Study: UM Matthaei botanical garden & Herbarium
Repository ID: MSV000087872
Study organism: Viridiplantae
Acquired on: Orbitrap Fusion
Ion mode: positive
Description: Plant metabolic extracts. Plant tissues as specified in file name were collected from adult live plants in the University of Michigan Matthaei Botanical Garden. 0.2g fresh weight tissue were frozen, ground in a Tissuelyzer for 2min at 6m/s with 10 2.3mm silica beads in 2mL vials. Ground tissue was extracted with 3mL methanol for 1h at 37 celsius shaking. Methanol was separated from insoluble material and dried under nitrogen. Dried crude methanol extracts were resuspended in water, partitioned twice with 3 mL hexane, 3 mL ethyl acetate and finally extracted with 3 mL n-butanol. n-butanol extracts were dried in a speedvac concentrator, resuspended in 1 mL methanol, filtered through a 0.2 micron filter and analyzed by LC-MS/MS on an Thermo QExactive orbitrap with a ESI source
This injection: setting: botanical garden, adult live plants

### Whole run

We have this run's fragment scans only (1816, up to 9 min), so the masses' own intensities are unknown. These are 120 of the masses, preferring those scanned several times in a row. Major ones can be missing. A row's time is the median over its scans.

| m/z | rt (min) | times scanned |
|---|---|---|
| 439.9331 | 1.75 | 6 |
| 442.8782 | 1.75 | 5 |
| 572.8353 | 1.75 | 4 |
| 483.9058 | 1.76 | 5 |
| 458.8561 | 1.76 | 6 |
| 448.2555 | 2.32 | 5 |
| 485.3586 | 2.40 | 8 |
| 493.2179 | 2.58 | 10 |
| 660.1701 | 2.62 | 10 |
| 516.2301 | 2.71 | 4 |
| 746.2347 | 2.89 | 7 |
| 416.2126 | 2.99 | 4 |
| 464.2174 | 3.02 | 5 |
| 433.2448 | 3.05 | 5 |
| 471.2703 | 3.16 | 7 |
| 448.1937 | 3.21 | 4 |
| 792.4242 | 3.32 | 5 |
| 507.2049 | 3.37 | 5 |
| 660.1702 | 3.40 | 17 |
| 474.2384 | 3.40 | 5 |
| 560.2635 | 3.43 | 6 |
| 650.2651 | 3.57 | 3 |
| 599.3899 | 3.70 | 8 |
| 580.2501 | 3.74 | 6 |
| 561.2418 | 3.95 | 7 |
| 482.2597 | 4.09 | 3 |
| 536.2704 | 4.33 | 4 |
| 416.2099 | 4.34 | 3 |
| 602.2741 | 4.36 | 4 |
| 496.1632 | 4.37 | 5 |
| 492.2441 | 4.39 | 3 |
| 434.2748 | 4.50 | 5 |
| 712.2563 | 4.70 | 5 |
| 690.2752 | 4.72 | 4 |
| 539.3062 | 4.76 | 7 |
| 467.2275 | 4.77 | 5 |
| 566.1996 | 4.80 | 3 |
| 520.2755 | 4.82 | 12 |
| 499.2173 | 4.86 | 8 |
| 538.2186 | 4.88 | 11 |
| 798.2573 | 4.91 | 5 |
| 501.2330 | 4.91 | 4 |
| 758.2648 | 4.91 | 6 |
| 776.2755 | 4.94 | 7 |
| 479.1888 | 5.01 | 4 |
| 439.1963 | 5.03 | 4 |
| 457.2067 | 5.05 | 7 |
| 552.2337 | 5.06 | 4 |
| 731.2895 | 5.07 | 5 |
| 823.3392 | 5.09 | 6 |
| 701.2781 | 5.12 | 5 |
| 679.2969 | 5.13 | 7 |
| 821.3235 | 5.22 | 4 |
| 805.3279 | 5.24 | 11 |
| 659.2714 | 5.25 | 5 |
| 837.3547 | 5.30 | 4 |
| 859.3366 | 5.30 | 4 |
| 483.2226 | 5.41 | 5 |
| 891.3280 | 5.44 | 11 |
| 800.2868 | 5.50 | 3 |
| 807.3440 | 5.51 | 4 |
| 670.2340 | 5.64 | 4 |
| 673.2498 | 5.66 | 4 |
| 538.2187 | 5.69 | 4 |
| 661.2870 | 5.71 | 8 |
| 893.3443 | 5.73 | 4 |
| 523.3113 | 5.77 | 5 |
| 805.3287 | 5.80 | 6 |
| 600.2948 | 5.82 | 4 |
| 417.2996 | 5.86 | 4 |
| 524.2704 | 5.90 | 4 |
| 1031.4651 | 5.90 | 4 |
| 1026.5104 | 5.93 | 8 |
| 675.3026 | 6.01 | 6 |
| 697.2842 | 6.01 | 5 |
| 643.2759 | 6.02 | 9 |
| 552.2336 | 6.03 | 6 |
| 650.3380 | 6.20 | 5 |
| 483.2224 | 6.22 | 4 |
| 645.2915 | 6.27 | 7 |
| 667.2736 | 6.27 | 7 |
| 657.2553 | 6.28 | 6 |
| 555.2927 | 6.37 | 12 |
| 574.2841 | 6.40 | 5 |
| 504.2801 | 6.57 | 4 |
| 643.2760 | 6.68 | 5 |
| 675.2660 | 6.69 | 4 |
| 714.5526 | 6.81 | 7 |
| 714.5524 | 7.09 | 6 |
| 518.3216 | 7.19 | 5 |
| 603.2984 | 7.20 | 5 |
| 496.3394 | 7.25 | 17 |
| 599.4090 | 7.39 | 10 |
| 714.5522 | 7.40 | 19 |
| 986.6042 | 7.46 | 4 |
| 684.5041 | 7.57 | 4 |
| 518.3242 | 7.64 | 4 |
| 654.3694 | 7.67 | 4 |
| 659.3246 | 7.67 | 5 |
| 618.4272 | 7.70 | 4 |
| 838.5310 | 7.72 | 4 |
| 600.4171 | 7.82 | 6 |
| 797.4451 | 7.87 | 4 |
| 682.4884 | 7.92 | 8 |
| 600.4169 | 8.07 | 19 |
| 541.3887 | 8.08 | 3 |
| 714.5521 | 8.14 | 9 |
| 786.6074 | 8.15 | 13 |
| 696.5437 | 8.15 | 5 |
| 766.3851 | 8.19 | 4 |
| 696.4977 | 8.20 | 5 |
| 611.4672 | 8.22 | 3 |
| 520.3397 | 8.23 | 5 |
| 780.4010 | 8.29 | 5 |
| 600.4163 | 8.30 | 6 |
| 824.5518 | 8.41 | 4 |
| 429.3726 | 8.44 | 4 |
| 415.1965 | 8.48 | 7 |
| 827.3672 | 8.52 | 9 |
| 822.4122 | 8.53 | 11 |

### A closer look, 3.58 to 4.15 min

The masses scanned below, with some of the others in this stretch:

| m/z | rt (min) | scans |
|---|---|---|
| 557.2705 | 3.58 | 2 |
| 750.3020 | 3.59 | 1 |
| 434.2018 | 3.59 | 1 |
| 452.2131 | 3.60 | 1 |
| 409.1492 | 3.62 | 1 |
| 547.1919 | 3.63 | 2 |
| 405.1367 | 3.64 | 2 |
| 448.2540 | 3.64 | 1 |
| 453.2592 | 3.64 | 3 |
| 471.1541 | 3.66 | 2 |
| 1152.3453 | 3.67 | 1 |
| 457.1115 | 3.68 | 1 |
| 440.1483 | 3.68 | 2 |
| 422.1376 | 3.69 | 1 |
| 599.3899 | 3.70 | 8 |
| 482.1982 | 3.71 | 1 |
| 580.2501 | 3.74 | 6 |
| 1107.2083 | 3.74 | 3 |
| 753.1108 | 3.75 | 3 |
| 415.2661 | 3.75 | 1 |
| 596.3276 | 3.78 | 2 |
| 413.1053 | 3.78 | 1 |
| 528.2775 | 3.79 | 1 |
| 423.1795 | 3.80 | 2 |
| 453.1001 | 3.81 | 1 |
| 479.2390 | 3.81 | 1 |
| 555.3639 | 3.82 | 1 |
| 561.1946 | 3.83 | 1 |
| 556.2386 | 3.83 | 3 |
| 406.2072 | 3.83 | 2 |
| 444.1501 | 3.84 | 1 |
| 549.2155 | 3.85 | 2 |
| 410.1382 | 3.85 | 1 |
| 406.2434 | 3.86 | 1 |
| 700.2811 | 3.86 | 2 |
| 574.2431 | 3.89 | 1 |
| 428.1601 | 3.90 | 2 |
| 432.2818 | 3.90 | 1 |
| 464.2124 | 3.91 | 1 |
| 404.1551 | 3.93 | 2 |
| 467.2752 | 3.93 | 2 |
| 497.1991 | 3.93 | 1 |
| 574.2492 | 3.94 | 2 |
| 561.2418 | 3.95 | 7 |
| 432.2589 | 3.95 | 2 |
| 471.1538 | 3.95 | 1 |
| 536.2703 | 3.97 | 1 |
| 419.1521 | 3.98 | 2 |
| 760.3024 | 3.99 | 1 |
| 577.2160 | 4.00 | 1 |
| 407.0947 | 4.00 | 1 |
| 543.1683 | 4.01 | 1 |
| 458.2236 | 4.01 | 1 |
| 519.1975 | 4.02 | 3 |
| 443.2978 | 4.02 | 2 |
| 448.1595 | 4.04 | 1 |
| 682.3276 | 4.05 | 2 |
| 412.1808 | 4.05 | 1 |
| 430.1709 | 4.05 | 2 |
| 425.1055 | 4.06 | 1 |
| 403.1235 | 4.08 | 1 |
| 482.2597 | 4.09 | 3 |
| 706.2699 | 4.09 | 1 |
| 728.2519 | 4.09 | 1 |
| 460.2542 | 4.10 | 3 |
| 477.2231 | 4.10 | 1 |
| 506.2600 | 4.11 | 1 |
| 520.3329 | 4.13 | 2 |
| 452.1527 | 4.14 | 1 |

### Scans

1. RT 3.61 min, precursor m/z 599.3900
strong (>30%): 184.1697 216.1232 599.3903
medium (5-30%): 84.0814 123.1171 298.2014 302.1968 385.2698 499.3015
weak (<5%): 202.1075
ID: Candidate ion formulas, none certain: C31H55N2O9+ 0.73. Assuming C31H55N2O9+: fragments: 499.3015 C25H43N2O8+, 385.2698 C20H37N2O5+, 302.1968 C15H28NO5+, 298.2014 C16H28NO4+, 216.1232 C10H18NO4+, 202.1075 C9H16NO4+, 184.1697 C11H22NO+, 123.1171 C9H15+, 84.0814 C5H10N+. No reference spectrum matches.

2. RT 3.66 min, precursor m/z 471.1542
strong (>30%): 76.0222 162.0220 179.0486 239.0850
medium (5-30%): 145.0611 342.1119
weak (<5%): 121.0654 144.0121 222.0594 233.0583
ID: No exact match. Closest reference: S-(4-Hydroxybenzyl)glutathione, NC(CCC(=O)NC(CSCc1ccc(O)cc1)C(=O)NCC(=O)O)C(=O)O ([M+H]+ 414.1329), shifted by +57.0215 (+C2H3NO). 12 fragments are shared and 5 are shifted. So [M+H]+ of C19H26N4O8S. The scaffold is a hypothesis.
Peak formulas, by exact mass:
76.0222 C2H6NS+
144.0121 C5H6NO2S+
162.0220 C5H8NO3S+
342.1119 C14H20N3O5S+

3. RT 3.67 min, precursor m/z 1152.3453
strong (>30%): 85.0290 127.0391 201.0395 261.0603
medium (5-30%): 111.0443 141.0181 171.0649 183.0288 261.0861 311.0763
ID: Fragments with one fitting formula: 127.0391 C6H7O3+, 111.0443 C6H7O2+, 85.0290 C4H5O2+. No confident formula. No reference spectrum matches.

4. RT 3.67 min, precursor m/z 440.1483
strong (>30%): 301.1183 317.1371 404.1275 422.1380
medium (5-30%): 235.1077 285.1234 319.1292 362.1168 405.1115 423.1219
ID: Likely formula C19H25N3O7S ([M+H]+, ion C19H26N3O7S+).
Peak formulas, by exact mass:
235.1077 C12H15N2O3+
285.1234 C16H17N2O3+
301.1183 C16H17N2O4+
317.1371 C16H19N3O4+•
319.1292 C16H19N2O5+
362.1168 C17H20N3O4S+ (loss of C2H6O3)
404.1275 C19H22N3O5S+ (loss of 2 H2O)
405.1115 C19H21N2O6S+ (loss of H2O + NH3)
422.1380 C19H24N3O6S+ (loss of H2O)
423.1219 C19H23N2O7S+ (loss of NH3)

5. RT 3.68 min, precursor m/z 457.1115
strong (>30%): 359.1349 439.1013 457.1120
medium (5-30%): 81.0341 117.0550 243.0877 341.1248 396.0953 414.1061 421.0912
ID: Neutral formula C17H21N4O9P ([M+H]+); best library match flavin mononucleotide, SMILES Cc1cc2nc3c(=O)[nH]c(=O)nc-3n(CC(O)C(O)C(O)COP(=O)(O)O)c2cc1C.
Peak formulas, by exact mass:
81.0341 C5H5O+
117.0550 C5H9O3+
243.0877 C12H11N4O2+
359.1349 C17H19N4O5+ (loss of H3PO4)
396.0953 C16H19N3O7P+ (loss of CH3NO2)
414.1061 C16H21N3O8P+ (loss of HNCO)
421.0912 C17H18N4O7P+ (loss of 2 H2O)
439.1013 C17H20N4O8P+ (loss of H2O)
457.1120 C17H22N4O9P+ (precursor)

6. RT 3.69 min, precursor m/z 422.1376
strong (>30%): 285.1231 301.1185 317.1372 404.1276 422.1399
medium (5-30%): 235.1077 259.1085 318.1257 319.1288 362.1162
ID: Comes out with scan 4, and together they fit one molecule, C19H25N3O7S, as [M+H]+ there and [M+H-H2O]+ here. That would make the ion C19H24N3O6S+.
Peak formulas, by exact mass:
235.1077 C12H15N2O3+
259.1085 C14H15N2O3+
285.1231 C16H17N2O3+
301.1185 C16H17N2O4+
317.1372 C16H19N3O4+•
319.1288 C16H19N2O5+
362.1162 C17H20N3O4S+ (loss of C2H4O2)
404.1276 C19H22N3O5S+ (loss of H2O)
422.1399 C19H24N3O6S+ (precursor)

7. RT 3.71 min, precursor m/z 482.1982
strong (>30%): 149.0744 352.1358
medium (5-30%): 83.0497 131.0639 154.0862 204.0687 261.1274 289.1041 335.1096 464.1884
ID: Likely formula C19H35N3O7S2 ([M+H]+, ion C19H36N3O7S2+). Likely class: Carboxylic acids and derivatives.
Peak formulas, by exact mass:
83.0497 C5H7O+
131.0639 C5H11N2S+
149.0744 C5H13N2OS+
154.0862 C8H12NO2+
204.0687 C8H14NO3S+
335.1096 C13H23N2O4S2+
352.1358 C13H26N3O4S2+
464.1884 C19H34N3O6S2+ (loss of H2O)

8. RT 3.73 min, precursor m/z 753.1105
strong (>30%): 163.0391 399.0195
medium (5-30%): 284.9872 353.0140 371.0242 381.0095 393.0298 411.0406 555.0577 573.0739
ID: Candidate ion formulas, none certain: C26H29N2O24+ 0.18. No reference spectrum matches.

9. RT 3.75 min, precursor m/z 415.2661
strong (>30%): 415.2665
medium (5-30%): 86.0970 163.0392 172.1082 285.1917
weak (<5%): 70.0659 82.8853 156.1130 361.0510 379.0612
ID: Likely formula C18H34N6O5 ([M+H]+, ion C18H35N6O5+). Likely class: Polypeptides. This scan alone may not settle the call.
Peak formulas, by exact mass:
70.0659 C4H8N+
86.0970 C5H12N+
156.1130 C7H14N3O+
163.0392 C9H7O3+
172.1082 C7H14N3O2+
285.1917 C13H25N4O3+
415.2665 C18H35N6O5+ (precursor)

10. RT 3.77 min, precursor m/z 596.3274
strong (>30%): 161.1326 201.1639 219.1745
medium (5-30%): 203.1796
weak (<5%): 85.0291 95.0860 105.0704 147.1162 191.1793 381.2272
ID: Likely formula C27H46O13 ([M+NH4]+, ion C27H50NO13+). Likely class: Prenol lipids.
Peak formulas, by exact mass:
161.1326 C12H17+
191.1793 C14H23+
201.1639 C15H21+
203.1796 C15H23+
219.1745 C15H23O+

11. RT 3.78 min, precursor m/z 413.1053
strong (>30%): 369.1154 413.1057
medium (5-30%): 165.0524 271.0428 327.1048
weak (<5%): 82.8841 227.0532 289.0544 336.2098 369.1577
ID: Likely formula C16H22O11 ([M+Na]+, ion C16H22NaO11+).
Peak formulas, by exact mass:
165.0524 C7H10NaO3+
227.0532 C8H12NaO6+
271.0428 C9H12NaO8+
289.0544 C9H14NaO9+
327.1048 C13H20NaO8+ (loss of C3H2O3)
369.1154 C15H22NaO9+ (loss of CO2)
413.1057 C16H22NaO11+ (precursor)

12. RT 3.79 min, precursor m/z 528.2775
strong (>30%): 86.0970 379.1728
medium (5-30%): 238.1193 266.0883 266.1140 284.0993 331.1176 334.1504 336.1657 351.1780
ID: Fragments with one fitting formula: 86.0970 C5H12N+. No confident formula. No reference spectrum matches.

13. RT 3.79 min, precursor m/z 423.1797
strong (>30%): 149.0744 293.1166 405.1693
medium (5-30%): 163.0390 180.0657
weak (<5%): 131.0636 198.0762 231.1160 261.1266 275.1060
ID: Likely formula C17H30N2O8S ([M+H]+, ion C17H31N2O8S+).
Peak formulas, by exact mass:
131.0636 C5H11N2S+
149.0744 C5H13N2OS+
163.0390 C9H7O3+
180.0657 C9H10NO3+
198.0762 C9H12NO4+
231.1160 C10H19N2O2S+
261.1266 C11H21N2O3S+
275.1060 C11H19N2O4S+
293.1166 C11H21N2O5S+
405.1693 C17H29N2O7S+ (loss of H2O)
Chance of each structure for C17H30N2O8S [M+H]+:
CC(C)(CO)C(O)C(=O)NCCC(=O)NCCSC(=O)CC(O)CCC(=O)O: 11%
CC(O)(CC(=O)O)CC(=O)SCCNC(=O)CCNC(=O)C(O)C(C)(C)CO (in silico): 5%
not listed: 84%

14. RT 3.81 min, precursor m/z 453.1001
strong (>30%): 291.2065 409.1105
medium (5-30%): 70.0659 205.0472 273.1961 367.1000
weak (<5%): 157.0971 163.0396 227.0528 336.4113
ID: Mass differences fit CO2 to 409.1105, C3H2O3 to 367.1000. No confident formula. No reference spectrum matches.

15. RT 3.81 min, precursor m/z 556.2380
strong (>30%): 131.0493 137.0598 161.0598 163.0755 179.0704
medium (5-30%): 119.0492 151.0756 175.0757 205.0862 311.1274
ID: [M+NH4]+ of C26H34O12; a weak lead is COc1cc(C(OC2OC(CO)C(O)C(O)C2O)C(CO)Oc2ccc(C=CCO)cc2OC)ccc1O or something close to it.
Peak formulas, by exact mass:
119.0492 C8H7O+
131.0493 C9H7O+
137.0598 C8H9O2+
151.0756 C9H11O2+
161.0598 C10H9O2+
163.0755 C10H11O2+
175.0757 C11H11O2+
179.0704 C10H11O3+
205.0862 C12H13O3+

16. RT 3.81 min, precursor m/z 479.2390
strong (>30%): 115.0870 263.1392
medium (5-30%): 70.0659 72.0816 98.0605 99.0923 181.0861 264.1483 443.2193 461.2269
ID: Likely formula C24H34N2O8 ([M+H]+, ion C24H35N2O8+).
Peak formulas, by exact mass:
70.0659 C4H8N+
72.0816 C4H10N+
98.0605 C5H8NO+
99.0923 C5H11N2+
115.0870 C5H11N2O+
181.0861 C10H13O3+
263.1392 C14H19N2O3+
443.2193 C24H31N2O6+ (loss of 2 H2O)

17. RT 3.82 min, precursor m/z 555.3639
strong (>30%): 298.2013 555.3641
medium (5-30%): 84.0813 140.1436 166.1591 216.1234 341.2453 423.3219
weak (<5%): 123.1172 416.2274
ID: Likely formula C29H50N2O8 ([M+H]+, ion C29H51N2O8+). This scan alone may not settle the call.
Peak formulas, by exact mass:
84.0813 C5H10N+
123.1172 C9H15+
140.1436 C9H18N+
166.1591 C11H20N+
216.1234 C10H18NO4+
298.2013 C16H28NO4+
416.2274 C20H34NO8+
423.3219 C24H43N2O4+
555.3641 C29H51N2O8+ (precursor)

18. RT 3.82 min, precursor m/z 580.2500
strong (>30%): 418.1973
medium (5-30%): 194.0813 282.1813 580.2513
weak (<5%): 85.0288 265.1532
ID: Likely formula C27H37N3O11 ([M+H]+, ion C27H38N3O11+).
Peak formulas, by exact mass:
194.0813 C10H12NO3+
282.1813 C14H24N3O3+
418.1973 C21H28N3O6+
580.2513 C27H38N3O11+ (precursor)

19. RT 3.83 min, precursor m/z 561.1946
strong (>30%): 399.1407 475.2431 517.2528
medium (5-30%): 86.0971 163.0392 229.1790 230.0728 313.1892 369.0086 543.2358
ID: Comes out with scan 15, and the two masses fit one molecule, C26H34O12, as [M+NH4]+ there and [M+Na]+ here. So this ion is probably C26H34NaO12+.

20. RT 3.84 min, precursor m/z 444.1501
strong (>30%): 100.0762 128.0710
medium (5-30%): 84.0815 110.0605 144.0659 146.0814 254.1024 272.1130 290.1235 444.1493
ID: Ion formula probably C19H26NO11+.
Peak formulas, by exact mass:
84.0815 C5H10N+
100.0762 C5H10NO+
110.0605 C6H8NO+
128.0710 C6H10NO2+
144.0659 C6H10NO3+
146.0814 C6H12NO3+
254.1024 C12H16NO5+
272.1130 C12H18NO6+
290.1235 C12H20NO7+
444.1493 C19H26NO11+ (precursor)

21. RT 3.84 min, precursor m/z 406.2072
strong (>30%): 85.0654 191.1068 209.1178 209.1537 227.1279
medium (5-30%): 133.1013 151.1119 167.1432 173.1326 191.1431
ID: Likely formula C18H28O9 ([M+NH4]+, ion C18H32NO9+). Likely class: Fatty Acyls.
Peak formulas, by exact mass:
85.0654 C5H9O+
133.1013 C10H13+
151.1119 C10H15O+
167.1432 C11H19O+
173.1326 C13H17+
191.1068 C12H15O2+
191.1431 C13H19O+
209.1178 C12H17O3+
209.1537 C13H21O2+
227.1279 C12H19O4+

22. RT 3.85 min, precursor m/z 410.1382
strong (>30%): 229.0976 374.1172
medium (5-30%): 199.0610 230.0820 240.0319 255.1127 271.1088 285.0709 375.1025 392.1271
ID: Ion formula probably C18H24N3O6S+.
Peak formulas, by exact mass:
199.0610 C9H11O5+
229.0976 C13H13N2O2+
230.0820 C13H12NO3+
240.0319 C10H10NO4S+
255.1127 C15H15N2O2+
374.1172 C18H20N3O4S+ (loss of 2 H2O)
375.1025 C18H19N2O5S+ (loss of H2O + NH3)
392.1271 C18H22N3O5S+ (loss of H2O)

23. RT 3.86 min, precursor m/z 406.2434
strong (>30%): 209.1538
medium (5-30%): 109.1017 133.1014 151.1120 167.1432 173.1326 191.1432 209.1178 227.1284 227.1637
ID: Likely formula C19H32O8 ([M+NH4]+, ion C19H36NO8+).
Peak formulas, by exact mass:
109.1017 C8H13+
133.1014 C10H13+
151.1120 C10H15O+
167.1432 C11H19O+
173.1326 C13H17+
191.1432 C13H19O+
209.1178 C12H17O3+
209.1538 C13H21O2+
227.1284 C12H19O4+
227.1637 C13H23O3+

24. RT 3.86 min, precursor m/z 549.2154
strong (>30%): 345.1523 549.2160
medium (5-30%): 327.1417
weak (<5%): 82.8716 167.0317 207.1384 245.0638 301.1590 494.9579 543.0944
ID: Likely formula C22H38O14 ([M+Na]+, ion C22H38NaO14+).
Peak formulas, by exact mass:
167.0317 C6H8NaO4+
207.1384 C13H19O2+
245.0638 C8H14NaO7+
327.1417 C14H24NaO7+
345.1523 C14H26NaO8+
549.2160 C22H38NaO14+ (precursor)

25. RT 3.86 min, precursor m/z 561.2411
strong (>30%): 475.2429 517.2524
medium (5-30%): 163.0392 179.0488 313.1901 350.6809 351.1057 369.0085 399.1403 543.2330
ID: Mass differences fit CO2 to 517.2524, C3H2O3 to 475.2429. No confident formula. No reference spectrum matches.

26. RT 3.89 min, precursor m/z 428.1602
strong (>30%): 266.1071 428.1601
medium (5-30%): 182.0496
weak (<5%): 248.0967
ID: Likely formula C17H25N5O6S ([M+H]+, ion C17H26N5O6S+).
Peak formulas, by exact mass:
182.0496 C6H8N5S+
266.1071 C11H16N5OS+
428.1601 C17H26N5O6S+ (precursor)
Chance of each structure for C17H25N5O6S [M+H]+:
CSc1nc(NCC=C(C)COC2OC(CO)C(O)C(O)C2O)c2[nH]cnc2n1 (in silico): 11%
not listed: 89%

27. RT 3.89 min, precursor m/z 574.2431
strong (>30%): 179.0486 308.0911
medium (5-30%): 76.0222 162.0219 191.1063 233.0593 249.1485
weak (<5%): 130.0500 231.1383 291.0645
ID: Composition C25H40N3O10S+; not identified further. Likely class: Carboxylic acids and derivatives.
Peak formulas, by exact mass:
76.0222 C2H6NS+
162.0219 C5H8NO3S+
191.1063 C12H15O2+
249.1485 C15H21O3+

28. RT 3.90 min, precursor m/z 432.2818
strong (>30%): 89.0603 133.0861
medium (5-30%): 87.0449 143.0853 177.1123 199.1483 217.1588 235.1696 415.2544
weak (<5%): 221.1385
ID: Likely Nonaethylene glycol, OCCOCCOCCOCCOCCOCCOCCOCCOCCO (C18H38O10, [M+NH4]+). Likely class: Organooxygen compounds.
Peak formulas, by exact mass:
87.0449 C4H7O2+
89.0603 C4H9O2+
133.0861 C6H13O3+
143.0853 C11H11+
177.1123 C8H17O4+
199.1483 C15H19+
217.1588 C15H21O+
221.1385 C10H21O5+
235.1696 C15H23O2+
415.2544 C18H39O10+ (loss of NH3)
Chance of each structure for C18H38O10 [M+NH4]+:
Nonaethylene glycol, OCCOCCOCCOCCOCCOCCOCCOCCOCCO: 85%
not listed: 15%

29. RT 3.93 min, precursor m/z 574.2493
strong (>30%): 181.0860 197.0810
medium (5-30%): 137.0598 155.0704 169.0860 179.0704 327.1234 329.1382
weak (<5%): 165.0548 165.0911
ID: Likely formula C26H36O13 ([M+NH4]+, ion C26H40NO13+).
Peak formulas, by exact mass:
137.0598 C8H9O2+
155.0704 C8H11O3+
165.0548 C9H9O3+
169.0860 C9H13O3+
179.0704 C10H11O3+
181.0860 C10H13O3+
197.0810 C10H13O4+

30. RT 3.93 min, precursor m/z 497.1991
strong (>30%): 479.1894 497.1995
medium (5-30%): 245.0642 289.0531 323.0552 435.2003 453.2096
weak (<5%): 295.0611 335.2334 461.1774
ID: Mass differences fit H2O to 479.1894, CO2 to 453.2096. Candidate ion formulas, none certain: C28H33O6S+ 0.61. Assuming C28H33O6S+: peaks explained: 479.1894 C28H31O5S+, 461.1774 C28H29O4S+, 453.2096 C27H33O4S+, 435.2003 C27H31O3S+, 323.0552 C18H11O6+, 295.0611 C17H11O5+, 289.0531 C15H13O4S+, 245.0642 C14H13O2S+. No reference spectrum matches.

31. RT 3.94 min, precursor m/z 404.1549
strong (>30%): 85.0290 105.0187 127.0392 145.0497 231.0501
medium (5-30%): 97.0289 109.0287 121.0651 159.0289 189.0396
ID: Level 3: related to the [M+NH4]+ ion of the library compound, Cc1cc(OC2OC(COC(=O)CC(=O)O)C(O)C(O)C2O)c(C(C)C)cc1O, with -C2H4 (-28.0313 Da). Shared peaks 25, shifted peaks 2. Ion C17H26NO10+, neutral C17H22O10. The scaffold is a hypothesis.
Peak formulas, by exact mass:
85.0290 C4H5O2+
97.0289 C5H5O2+
105.0187 C3H5O4+
109.0287 C6H5O2+
121.0651 C8H9O+
127.0392 C6H7O3+
145.0497 C6H9O4+
159.0289 C6H7O5+
189.0396 C7H9O6+
231.0501 C9H11O7+

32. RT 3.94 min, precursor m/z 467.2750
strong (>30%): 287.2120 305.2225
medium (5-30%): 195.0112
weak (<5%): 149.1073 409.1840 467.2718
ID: Likely formula C24H38N2O7 ([M+H]+, ion C24H39N2O7+).
Peak formulas, by exact mass:
287.2120 C18H27N2O+
305.2225 C18H29N2O2+
467.2718 C24H39N2O7+ (precursor)
Chance of each structure for C24H38N2O7 [M+H]+:
CC(CCCCCCC(=O)N1CCCC1c1cccnc1)OC1OC(CO)C(O)C(O)C1O (in silico): 15%
CCC(CCCCCC(=O)N1CCCC1c1cccnc1)OC1OC(CO)C(O)C(O)C1O (in silico): 3%
not listed: 82%

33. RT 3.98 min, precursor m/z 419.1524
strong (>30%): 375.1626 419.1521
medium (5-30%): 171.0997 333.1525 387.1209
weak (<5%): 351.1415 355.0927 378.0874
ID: Likely formula C16H28O11 ([M+Na]+, ion C16H28NaO11+).
Peak formulas, by exact mass:
171.0997 C7H16NaO3+
333.1525 C13H26NaO8+ (loss of C3H2O3)
375.1626 C15H28NaO9+ (loss of CO2)
419.1521 C16H28NaO11+ (precursor)

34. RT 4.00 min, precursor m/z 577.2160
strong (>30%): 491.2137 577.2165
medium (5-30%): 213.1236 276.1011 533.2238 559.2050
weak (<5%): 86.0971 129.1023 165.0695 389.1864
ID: Mass differences fit H2O to 559.2050. Fragments with one fitting formula: 129.1023 C6H13N2O+, 86.0971 C5H12N+. No confident formula. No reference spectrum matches.

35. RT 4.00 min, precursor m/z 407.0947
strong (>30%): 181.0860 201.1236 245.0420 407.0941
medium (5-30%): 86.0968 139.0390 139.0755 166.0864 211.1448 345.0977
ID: Mass differences fit C6H10O5 to 245.0420. Fragments with one fitting formula: 139.0390 C7H7O3+, 86.0968 C5H12N+. No confident formula. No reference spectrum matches.

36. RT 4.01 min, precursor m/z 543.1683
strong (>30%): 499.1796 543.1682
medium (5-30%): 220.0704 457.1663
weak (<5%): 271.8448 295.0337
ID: Likely formula C22H32O14 ([M+Na]+, ion C22H32NaO14+).
Peak formulas, by exact mass:
499.1796 C21H32NaO12+ (loss of CO2)
543.1682 C22H32NaO14+ (precursor)

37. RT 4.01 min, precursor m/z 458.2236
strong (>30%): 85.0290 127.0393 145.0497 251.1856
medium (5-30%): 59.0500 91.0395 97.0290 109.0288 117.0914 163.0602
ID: Likely formula C18H32O12 ([M+NH4]+, ion C18H36NO12+).
Peak formulas, by exact mass:
59.0500 C3H7O+
85.0290 C4H5O2+
91.0395 C3H7O3+
97.0290 C5H5O2+
109.0288 C6H5O2+
117.0914 C6H13O2+
127.0393 C6H7O3+
145.0497 C6H9O4+
163.0602 C6H11O5+
251.1856 C12H27O5+

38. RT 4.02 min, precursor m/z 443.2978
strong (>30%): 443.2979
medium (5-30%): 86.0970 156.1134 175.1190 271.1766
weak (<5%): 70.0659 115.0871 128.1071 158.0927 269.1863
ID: Likely formula C20H38N6O5 ([M+H]+, ion C20H39N6O5+).
Peak formulas, by exact mass:
70.0659 C4H8N+
86.0970 C5H12N+
115.0871 C5H11N2O+
128.1071 C7H14NO+
156.1134 C7H14N3O+
158.0927 C6H12N3O2+
175.1190 C6H15N4O2+
269.1863 C14H25N2O3+
271.1766 C12H23N4O3+
443.2979 C20H39N6O5+ (precursor)

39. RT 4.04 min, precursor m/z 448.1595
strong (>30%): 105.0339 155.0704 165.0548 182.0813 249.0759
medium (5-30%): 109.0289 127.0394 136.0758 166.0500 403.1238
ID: Likely formula C22H25NO9 ([M+H]+, ion C22H26NO9+).
Peak formulas, by exact mass:
105.0339 C7H5O+
109.0289 C6H5O2+
127.0394 C6H7O3+
136.0758 C8H10NO+
155.0704 C8H11O3+
165.0548 C9H9O3+
166.0500 C8H8NO3+
182.0813 C9H12NO3+
249.0759 C13H13O5+

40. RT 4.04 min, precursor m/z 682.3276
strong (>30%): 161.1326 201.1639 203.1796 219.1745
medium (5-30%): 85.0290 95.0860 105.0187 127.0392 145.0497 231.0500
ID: Likely formula C30H48O16 ([M+NH4]+, ion C30H52NO16+).
Peak formulas, by exact mass:
85.0290 C4H5O2+
95.0860 C7H11+
105.0187 C3H5O4+
127.0392 C6H7O3+
145.0497 C6H9O4+
161.1326 C12H17+
201.1639 C15H21+
203.1796 C15H23+
219.1745 C15H23O+
231.0500 C9H11O7+

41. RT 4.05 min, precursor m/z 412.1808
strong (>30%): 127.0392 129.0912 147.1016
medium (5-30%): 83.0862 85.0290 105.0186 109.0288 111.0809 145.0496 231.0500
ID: Likely formula C16H26O11 ([M+NH4]+, ion C16H30NO11+).
Peak formulas, by exact mass:
83.0862 C6H11+
85.0290 C4H5O2+
105.0186 C3H5O4+
109.0288 C6H5O2+
111.0809 C7H11O+
127.0392 C6H7O3+
129.0912 C7H13O2+
145.0496 C6H9O4+
147.1016 C7H15O3+

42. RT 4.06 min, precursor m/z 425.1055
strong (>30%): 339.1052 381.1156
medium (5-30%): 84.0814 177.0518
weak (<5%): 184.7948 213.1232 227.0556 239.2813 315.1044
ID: Mass differences fit CO2 to 381.1156, C3H2O3 to 339.1052. Fragments with one fitting formula: 84.0814 C5H10N+. No confident formula. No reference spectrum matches.

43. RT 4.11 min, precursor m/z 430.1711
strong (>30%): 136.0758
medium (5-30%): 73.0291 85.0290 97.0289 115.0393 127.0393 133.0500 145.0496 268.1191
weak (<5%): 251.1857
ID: Likely formula C19H27NO10 ([M+H]+, ion C19H28NO10+).
Peak formulas, by exact mass:
73.0291 C3H5O2+
85.0290 C4H5O2+
97.0289 C5H5O2+
115.0393 C5H7O3+
127.0393 C6H7O3+
133.0500 C5H9O4+
136.0758 C8H10NO+
145.0496 C6H9O4+
268.1191 C13H18NO5+

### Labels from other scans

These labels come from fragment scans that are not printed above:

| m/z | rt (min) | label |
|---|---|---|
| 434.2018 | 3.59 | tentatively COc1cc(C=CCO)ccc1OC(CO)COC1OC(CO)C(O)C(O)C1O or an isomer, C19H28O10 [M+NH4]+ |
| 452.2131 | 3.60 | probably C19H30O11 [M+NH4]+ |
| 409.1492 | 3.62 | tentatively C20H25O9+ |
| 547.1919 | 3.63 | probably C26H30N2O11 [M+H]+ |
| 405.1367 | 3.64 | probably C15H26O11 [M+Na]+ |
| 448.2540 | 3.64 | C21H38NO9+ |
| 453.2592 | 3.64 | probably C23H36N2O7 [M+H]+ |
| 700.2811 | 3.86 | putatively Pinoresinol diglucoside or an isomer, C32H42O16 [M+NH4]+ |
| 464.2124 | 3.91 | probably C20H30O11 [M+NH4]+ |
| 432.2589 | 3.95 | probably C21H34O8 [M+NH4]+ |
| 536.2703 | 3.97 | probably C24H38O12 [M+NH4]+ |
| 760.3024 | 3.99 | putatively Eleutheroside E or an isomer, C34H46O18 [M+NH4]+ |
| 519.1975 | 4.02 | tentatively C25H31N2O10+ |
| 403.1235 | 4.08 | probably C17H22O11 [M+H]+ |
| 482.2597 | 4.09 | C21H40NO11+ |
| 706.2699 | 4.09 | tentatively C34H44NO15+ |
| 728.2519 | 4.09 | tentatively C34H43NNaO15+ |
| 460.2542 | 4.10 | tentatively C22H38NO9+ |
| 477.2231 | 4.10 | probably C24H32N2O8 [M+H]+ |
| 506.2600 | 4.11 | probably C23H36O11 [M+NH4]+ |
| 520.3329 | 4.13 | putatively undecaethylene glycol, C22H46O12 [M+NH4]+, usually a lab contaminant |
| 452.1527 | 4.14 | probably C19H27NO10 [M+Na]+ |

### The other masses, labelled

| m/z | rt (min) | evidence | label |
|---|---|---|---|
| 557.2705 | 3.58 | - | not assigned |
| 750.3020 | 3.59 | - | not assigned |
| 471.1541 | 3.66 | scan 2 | probably C19H26N4O8S [M+H]+ |
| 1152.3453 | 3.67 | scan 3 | not assigned |
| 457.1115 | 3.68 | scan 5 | putatively flavin mononucleotide, C17H21N4O9P [M+H]+ |
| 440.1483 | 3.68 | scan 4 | probably C19H25N3O7S [M+H]+ |
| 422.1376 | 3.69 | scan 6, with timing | probably [M+H-H2O]+ of the molecule that gives 440.1483 (C19H25N3O7S) |
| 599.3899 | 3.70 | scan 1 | not assigned |
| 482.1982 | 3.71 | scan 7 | probably C19H35N3O7S2 [M+H]+ |
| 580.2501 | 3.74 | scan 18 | probably C27H37N3O11 [M+H]+ |
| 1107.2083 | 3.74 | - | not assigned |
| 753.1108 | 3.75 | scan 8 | not assigned |
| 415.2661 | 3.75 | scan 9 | probably C18H34N6O5 [M+H]+ |
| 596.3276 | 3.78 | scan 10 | probably C27H46O13 [M+NH4]+ |
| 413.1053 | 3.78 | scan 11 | probably C16H22O11 [M+Na]+ |
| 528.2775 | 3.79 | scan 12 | not assigned |
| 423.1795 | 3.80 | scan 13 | probably C17H30N2O8S [M+H]+ |
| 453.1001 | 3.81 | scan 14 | not assigned |
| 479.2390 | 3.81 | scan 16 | probably C24H34N2O8 [M+H]+ |
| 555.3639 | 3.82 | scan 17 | probably C29H50N2O8 [M+H]+ |
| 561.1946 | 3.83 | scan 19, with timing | probably [M+Na]+ of the molecule that gives 556.2386 (C26H34O12) |
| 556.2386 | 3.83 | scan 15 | tentatively COc1cc(C(OC2OC(CO)C(O)C(O)C2O)C(CO)Oc2ccc(C=CCO)cc2OC)ccc1O or an isomer, C26H34O12 [M+NH4]+ |
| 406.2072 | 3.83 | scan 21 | probably C18H28O9 [M+NH4]+ |
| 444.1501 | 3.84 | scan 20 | tentatively C19H26NO11+ |
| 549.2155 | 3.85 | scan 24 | probably C22H38O14 [M+Na]+ |
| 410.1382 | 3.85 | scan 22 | tentatively C18H24N3O6S+ |
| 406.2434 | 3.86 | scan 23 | probably C19H32O8 [M+NH4]+ |
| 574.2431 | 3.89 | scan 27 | C25H40N3O10S+ |
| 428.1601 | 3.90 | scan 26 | probably C17H25N5O6S [M+H]+ |
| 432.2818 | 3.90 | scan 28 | likely Nonaethylene glycol, C18H38O10 [M+NH4]+, usually a lab contaminant |
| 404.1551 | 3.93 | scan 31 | probably C17H22O10 [M+NH4]+ |
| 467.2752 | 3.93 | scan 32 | probably C24H38N2O7 [M+H]+ |
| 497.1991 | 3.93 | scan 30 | not assigned |
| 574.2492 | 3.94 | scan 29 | probably C26H36O13 [M+NH4]+ |
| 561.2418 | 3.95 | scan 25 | not assigned |
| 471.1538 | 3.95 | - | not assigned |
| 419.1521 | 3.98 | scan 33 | probably C16H28O11 [M+Na]+ |
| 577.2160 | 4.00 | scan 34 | not assigned |
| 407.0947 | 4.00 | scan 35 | not assigned |
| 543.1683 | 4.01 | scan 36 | probably C22H32O14 [M+Na]+ |
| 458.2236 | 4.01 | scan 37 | probably C18H32O12 [M+NH4]+ |
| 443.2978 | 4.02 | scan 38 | probably C20H38N6O5 [M+H]+ |
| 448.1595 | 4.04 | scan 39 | probably C22H25NO9 [M+H]+ |
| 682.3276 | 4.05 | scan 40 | probably C30H48O16 [M+NH4]+ |
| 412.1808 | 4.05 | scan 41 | probably C16H26O11 [M+NH4]+ |
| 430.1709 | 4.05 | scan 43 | probably C19H27NO10 [M+H]+ |
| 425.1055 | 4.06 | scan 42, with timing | probably [M+Na]+ of the molecule that gives 403.1235 (C17H22O11) |

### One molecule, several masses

- At 3.68 min, 2 masses probably come from one molecule, C19H25N3O7S: 440.1483 [M+H]+ and 422.1376 [M+H-H2O]+.
- At 3.83 min, 2 masses probably come from one molecule, tentatively COc1cc(C(OC2OC(CO)C(O)C(O)C2O)C(CO)Oc2ccc(C=CCO)cc2OC)ccc1O or an isomer (C26H34O12): 556.2386 [M+NH4]+ and 561.1946 [M+Na]+.
- At 4.08 min, 2 masses probably come from one molecule, C17H22O11: 403.1235 [M+H]+ and 425.1055 [M+Na]+.